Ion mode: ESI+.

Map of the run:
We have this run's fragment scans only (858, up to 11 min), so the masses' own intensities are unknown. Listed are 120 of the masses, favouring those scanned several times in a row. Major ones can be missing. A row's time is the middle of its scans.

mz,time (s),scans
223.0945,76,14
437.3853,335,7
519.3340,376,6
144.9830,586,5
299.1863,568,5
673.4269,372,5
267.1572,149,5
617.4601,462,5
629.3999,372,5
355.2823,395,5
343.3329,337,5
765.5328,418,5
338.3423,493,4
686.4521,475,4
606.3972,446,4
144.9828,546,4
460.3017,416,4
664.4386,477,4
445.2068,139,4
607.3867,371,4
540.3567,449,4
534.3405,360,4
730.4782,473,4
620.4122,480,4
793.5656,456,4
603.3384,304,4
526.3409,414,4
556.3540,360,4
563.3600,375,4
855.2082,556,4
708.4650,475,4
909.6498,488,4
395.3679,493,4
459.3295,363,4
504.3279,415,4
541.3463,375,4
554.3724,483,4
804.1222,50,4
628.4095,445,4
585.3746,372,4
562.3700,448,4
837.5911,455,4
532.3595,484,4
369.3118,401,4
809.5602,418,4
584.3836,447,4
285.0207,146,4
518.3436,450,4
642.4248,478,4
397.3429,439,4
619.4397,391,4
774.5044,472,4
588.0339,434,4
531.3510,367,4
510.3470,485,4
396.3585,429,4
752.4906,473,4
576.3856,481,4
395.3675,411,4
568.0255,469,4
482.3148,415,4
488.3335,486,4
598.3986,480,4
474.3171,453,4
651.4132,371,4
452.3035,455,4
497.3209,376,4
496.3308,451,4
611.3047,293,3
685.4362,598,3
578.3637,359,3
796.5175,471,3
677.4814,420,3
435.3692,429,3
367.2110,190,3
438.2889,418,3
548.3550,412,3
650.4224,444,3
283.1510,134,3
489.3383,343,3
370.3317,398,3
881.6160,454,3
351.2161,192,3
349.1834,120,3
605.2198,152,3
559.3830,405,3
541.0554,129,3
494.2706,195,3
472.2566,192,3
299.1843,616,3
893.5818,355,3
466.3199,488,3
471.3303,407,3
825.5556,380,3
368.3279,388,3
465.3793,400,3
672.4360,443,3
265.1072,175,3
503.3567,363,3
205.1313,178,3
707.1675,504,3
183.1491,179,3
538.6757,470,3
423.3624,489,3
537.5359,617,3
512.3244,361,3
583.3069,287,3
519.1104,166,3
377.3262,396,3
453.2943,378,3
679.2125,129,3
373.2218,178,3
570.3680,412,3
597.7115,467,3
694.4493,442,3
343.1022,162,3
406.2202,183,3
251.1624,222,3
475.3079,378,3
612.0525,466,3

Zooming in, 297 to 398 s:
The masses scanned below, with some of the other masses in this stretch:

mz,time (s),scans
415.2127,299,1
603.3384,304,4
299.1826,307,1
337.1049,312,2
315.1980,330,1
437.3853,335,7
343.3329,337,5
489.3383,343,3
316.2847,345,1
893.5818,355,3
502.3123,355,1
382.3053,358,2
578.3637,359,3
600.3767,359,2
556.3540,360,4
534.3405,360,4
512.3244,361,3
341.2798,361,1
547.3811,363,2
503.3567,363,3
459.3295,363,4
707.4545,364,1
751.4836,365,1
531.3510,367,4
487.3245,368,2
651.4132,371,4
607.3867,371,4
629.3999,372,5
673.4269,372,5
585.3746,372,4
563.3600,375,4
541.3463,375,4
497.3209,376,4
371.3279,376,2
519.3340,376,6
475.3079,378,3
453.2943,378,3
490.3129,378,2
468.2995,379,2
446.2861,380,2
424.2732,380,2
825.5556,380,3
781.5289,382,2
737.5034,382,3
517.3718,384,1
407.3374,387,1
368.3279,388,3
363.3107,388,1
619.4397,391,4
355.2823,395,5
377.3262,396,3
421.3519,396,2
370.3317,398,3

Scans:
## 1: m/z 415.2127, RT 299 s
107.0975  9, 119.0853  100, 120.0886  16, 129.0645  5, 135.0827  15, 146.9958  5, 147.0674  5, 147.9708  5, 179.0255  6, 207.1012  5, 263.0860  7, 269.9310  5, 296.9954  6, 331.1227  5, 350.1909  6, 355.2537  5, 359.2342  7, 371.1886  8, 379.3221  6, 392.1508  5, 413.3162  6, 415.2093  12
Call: C24H31O6+; most likely C24H30O6 as [M+H]+. No structure assigned. A better scan would help confirm this. (p = 0.73).
Ranked candidates for C24H30O6 [M+H]+: Austinoneol, C=C1C2(C)CC3=C(C)C4(C=CC(=O)OC4(C)C)CCC3(C)C1(C(=O)OC)C(=O)C2O 13% | CCc1ccc(C2OC3COC(c4ccc(CC)cc4)OC3C(C(O)CO)O2)cc1 3% | not listed 84%
Peaks: 119.0853 = C9H11+ | 207.1012 = C12H15O3+ | 415.2093 = C24H31O6+ (precursor)

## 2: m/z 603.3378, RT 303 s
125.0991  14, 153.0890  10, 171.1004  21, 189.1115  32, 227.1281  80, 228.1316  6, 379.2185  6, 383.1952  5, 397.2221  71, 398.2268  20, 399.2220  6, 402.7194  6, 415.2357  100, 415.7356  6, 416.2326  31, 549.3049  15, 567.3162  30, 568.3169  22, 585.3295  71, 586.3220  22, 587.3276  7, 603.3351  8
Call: Ion formula C30H51O12+; adduct and structure open. This ion alone may not settle the call.

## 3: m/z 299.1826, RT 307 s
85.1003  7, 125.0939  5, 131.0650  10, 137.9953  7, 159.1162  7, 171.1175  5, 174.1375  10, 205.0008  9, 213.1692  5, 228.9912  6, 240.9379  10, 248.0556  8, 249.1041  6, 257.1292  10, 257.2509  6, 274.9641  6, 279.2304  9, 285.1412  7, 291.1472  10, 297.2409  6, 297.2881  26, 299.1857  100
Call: By mass alone: 159.1162 C12H15+, 85.1003 C6H13+.

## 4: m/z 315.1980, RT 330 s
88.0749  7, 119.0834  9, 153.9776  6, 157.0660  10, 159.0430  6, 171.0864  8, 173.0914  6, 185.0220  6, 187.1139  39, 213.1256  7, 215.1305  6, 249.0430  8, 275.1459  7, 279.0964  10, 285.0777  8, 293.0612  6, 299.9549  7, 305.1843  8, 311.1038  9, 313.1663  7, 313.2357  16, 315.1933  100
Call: By mass alone: 88.0749 C4H10NO+.

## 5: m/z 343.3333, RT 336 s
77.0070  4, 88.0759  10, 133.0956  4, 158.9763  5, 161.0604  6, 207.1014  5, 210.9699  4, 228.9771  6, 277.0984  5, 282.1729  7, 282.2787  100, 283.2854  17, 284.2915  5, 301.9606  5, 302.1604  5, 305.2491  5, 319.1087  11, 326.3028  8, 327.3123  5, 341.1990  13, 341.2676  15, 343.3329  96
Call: Ion formula C20H43N2O2+; adduct and structure open. A better scan would help confirm this. (p = 0.94).
Ranked candidates for C20H42N2O2 [M+H]+: N-[2-(2-hydroxyethylamino)ethyl]hexadecanamide, CCCCCCCCCCCCCCCC(=O)NCCNCCO 15% | N-(2-aminoethyl)-12-hydroxyoctadecanamide, CCCCCCC(O)CCCCCCCCCCC(=O)NCCN 4% | 2-(hexadecanoylamino)-N,N-dimethylethanamine oxide, CCCCCCCCCCCCCCCC(=O)NCC[N+](C)(C)[O-] 4% | N-dodecyl-6-(2-hydroxyethylamino)hexanamide, CCCCCCCCCCCCNC(=O)CCCCCNCCO 3% | not listed 74%
Peaks: 88.0759 = C4H10NO+ | 282.2787 = C18H36NO+ (loss of C2H7NO) | 343.3329 = C20H43N2O2+ (precursor)

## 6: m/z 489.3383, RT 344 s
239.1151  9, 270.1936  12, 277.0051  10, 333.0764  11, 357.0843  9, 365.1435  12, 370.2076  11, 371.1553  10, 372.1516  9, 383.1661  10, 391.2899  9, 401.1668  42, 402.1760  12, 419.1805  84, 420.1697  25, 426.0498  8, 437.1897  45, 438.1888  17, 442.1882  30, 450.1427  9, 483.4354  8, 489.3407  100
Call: Ion formula probably C24H50NaO8+. This ion alone may not settle the call. Much of the strong signal is not assigned to this ion.

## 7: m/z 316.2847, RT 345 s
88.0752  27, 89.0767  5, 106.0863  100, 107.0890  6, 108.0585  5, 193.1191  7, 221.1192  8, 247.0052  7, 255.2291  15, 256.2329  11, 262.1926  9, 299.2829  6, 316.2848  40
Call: C18H38NO3+; most likely C18H37NO3 as [M+H]+. No structure assigned. A better scan would help confirm this. (p = 0.78).
Ranked candidates for C18H37NO3 [M+H]+: N,N-bis(2-hydroxyethyl)tetradecanamide, CCCCCCCCCCCCCC(=O)N(CCO)CCO 13% | not listed 87%
Peaks: 88.0752 = C4H10NO+ | 106.0863 = C4H12NO2+ | 316.2848 = C18H38NO3+ (precursor)

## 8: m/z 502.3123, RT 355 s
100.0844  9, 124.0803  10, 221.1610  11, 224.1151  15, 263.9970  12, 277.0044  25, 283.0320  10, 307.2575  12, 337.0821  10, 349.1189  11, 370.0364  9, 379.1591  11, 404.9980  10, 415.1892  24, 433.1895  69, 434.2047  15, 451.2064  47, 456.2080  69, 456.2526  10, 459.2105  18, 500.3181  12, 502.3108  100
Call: Ion formula probably C27H45NNaO6+. A better scan would help confirm this. Much of the strong signal is not assigned to this ion.

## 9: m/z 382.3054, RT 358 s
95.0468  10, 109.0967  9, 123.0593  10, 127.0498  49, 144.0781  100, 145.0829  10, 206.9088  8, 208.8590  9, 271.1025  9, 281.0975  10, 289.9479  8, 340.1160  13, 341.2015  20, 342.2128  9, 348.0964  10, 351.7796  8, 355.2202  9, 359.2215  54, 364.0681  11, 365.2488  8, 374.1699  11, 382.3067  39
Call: Ion formula probably C21H40N3O3+. (p = 0.59).
Peaks: 127.0498 = C5H7N2O2+ | 382.3067 = C21H40N3O3+ (precursor)

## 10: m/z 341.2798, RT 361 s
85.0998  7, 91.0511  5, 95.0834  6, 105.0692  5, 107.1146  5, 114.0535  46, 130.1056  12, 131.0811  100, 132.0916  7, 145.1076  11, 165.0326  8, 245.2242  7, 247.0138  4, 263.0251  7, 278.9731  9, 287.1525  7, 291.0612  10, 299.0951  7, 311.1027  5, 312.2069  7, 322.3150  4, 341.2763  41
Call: C19H37N2O3+; most likely C19H36N2O3 as [M+H]+. No structure assigned. A better scan would help confirm this. (p = 0.86).
Ranked candidates for C19H36N2O3 [M+H]+: CCCCCCCCCCCCCC(=O)NCCN1CCOC1=O (in silico) 14% | not listed 86%
Peaks: 105.0692 = C8H9+ | 131.0811 = C5H11N2O2+ | 341.2763 = C19H37N2O3+ (precursor)

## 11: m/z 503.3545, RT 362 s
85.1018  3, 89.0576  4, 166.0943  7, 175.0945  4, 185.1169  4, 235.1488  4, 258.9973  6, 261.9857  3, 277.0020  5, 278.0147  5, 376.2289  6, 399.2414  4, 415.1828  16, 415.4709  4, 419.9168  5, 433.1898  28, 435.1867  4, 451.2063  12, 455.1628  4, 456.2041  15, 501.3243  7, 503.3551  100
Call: Ion formula probably C25H52NaO8+. This ion alone may not settle the call.

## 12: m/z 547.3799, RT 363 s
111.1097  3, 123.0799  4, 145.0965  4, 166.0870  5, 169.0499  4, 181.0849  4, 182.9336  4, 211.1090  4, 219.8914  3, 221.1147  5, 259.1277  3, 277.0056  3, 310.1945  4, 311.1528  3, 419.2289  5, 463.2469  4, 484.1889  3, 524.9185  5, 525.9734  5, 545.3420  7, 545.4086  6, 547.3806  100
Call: Ion formula probably C27H56NaO9+. This ion alone may not settle the call.

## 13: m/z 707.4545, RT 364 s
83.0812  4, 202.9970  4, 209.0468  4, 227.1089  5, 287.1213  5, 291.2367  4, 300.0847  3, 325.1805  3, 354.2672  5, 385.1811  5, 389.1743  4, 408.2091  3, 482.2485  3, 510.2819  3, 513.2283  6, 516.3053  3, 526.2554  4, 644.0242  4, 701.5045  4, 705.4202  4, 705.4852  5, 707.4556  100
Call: Ion formula probably C34H68NaO13+. A better scan would help confirm this.

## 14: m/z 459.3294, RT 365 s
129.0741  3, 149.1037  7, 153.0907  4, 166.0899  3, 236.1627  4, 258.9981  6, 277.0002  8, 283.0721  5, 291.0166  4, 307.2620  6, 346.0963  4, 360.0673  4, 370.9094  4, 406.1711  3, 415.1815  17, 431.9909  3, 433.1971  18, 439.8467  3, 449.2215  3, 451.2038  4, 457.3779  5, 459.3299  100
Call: Ion formula C23H48NaO7+; adduct and structure open. This ion alone may not settle the call.

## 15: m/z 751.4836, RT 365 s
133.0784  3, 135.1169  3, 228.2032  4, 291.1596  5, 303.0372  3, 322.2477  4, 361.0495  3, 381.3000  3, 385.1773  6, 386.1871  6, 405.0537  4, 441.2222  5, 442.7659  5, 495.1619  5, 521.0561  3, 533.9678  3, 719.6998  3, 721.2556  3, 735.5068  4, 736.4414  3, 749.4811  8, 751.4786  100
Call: Ion formula probably C36H72NaO14+. A better scan would help confirm this.

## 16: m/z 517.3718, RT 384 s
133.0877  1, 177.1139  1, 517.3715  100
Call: Ion formula probably C26H54NaO8+. A better scan would help confirm this.

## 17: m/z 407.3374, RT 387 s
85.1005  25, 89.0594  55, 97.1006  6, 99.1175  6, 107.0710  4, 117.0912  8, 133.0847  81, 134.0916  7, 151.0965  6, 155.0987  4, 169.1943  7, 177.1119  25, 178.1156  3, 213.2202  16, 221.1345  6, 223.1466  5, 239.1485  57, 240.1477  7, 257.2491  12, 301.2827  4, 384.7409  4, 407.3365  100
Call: [M+H]+ of C22H46O6; a weak lead is Laureth-5, CCCCCCCCCCCCOCCOCCOCCOCCOCCO or something close to it. (p = 0.70). Class: Organooxygen compounds.
Peaks: 85.1005 = C6H13+ | 97.1006 = C7H13+ | 99.1175 = C7H15+ | 107.0710 = C4H11O3+ | 117.0912 = C6H13O2+ | 151.0965 = C6H15O4+ | 169.1943 = C12H25+ | 213.2202 = C14H29O+ | 239.1485 = C10H23O6+ | 407.3365 = C22H47O6+ (precursor)

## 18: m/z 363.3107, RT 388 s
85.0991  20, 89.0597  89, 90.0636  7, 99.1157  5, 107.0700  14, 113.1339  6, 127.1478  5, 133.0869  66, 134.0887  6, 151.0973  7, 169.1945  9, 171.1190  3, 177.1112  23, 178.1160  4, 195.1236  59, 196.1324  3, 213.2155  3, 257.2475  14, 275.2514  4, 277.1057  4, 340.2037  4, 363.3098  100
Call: [M+H]+ of C20H42O5; a weak lead is 3,6,9,12-Tetraoxatetracosan-1-ol, CCCCCCCCCCCCOCCOCCOCCOCCO or something close to it. A better scan would help confirm this. (p = 0.54).
Ranked candidates for C20H42O5 [M+H]+: 3,6,9,12-Tetraoxatetracosan-1-ol, CCCCCCCCCCCCOCCOCCOCCOCCO 34% | 2-[2-[2-[2-(2-methylundecoxy)ethoxy]ethoxy]ethoxy]ethanol, CCCCCCCCCC(C)COCCOCCOCCOCCO 3% | not listed 63%
Peaks: 99.1157 = C7H15+ | 107.0700 = C4H11O3+ | 127.1478 = C9H19+ | 169.1945 = C12H25+ | 257.2475 = C16H33O2+ | 363.3098 = C20H43O5+ (precursor)

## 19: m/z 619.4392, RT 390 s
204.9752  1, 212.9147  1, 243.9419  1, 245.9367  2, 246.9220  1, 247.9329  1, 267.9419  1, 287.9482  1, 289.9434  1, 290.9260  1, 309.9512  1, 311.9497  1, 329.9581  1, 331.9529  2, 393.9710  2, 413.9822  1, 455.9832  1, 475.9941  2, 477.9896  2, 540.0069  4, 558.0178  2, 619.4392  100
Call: Ion formula probably C31H64NaO10+. This ion alone may not settle the call.

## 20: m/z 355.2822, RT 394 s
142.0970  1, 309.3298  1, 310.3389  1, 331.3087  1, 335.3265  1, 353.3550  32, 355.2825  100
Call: Ion formula probably C21H39O4+. A better scan would help confirm this.

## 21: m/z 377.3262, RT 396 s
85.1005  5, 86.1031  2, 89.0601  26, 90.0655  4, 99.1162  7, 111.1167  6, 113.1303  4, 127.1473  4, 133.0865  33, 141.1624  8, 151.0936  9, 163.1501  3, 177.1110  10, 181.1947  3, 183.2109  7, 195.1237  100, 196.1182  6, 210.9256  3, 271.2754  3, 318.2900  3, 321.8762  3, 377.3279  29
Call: Ion formula probably C21H45O5+. A better scan would help confirm this.

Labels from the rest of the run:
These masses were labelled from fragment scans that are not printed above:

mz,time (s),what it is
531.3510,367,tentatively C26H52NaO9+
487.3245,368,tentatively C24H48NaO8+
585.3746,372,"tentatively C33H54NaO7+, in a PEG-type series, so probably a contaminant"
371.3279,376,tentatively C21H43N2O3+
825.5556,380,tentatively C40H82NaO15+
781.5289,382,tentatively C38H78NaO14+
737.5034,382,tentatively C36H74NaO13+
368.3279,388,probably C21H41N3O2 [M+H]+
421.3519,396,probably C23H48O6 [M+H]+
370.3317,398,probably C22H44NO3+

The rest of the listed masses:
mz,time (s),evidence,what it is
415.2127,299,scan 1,probably C24H30O6 [M+H]+
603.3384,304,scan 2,probably C30H51O12+
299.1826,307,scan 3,not assigned
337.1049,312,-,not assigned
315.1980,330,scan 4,not assigned
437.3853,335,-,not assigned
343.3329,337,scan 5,probably C20H43N2O2+
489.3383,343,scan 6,tentatively C24H50NaO8+ (the spectrum may be mixed)
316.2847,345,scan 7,probably C18H37NO3 [M+H]+
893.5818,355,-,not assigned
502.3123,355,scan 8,tentatively C27H45NNaO6+ (the spectrum may be mixed)
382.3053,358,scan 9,tentatively C21H40N3O3+
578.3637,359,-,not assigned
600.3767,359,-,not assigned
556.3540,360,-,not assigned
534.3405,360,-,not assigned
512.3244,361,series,"probably an ethoxylated polymer, in a series 44.026 Da apart in neutral mass"
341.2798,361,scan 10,probably C19H36N2O3 [M+H]+
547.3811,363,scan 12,tentatively C27H56NaO9+
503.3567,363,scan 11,tentatively C25H52NaO8+
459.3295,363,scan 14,probably C23H48NaO7+
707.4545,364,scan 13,tentatively C34H68NaO13+
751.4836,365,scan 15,tentatively C36H72NaO14+
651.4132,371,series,"probably an ethoxylated polymer, in a series 44.026 Da apart in neutral mass"
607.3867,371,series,"probably an ethoxylated polymer, in a series 44.026 Da apart in neutral mass"
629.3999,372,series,"probably an ethoxylated polymer, in a series 44.026 Da apart in neutral mass"
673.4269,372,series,"probably an ethoxylated polymer, in a series 44.026 Da apart in neutral mass"
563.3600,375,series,"probably an ethoxylated polymer, in a series 44.026 Da apart in neutral mass"
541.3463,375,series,"probably an ethoxylated polymer, in a series 44.026 Da apart in neutral mass"
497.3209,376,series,"probably an ethoxylated polymer, in a series 44.026 Da apart in neutral mass"
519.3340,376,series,"probably an ethoxylated polymer, in a series 44.026 Da apart in neutral mass"
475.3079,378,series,"probably an ethoxylated polymer, in a series 44.026 Da apart in neutral mass"
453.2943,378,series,"probably an ethoxylated polymer, in a series 44.026 Da apart in neutral mass"
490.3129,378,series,"probably an ethoxylated polymer, in a series 44.026 Da apart in neutral mass"
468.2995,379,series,"probably an ethoxylated polymer, in a series 44.026 Da apart in neutral mass"
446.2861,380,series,"probably an ethoxylated polymer, in a series 44.026 Da apart in neutral mass"
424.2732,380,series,"probably an ethoxylated polymer, in a series 44.026 Da apart in neutral mass"
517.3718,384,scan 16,tentatively C26H54NaO8+
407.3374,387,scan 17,"tentatively Laureth-5 or an isomer, C22H46O6 [M+H]+, usually a lab contaminant"
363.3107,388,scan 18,"tentatively 3,6,9,12-Tetraoxatetracosan-1-ol or an isomer, C20H42O5 [M+H]+, usually a lab contaminant"
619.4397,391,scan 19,tentatively C31H64NaO10+
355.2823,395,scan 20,tentatively C21H39O4+
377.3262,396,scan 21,tentatively C21H45O5+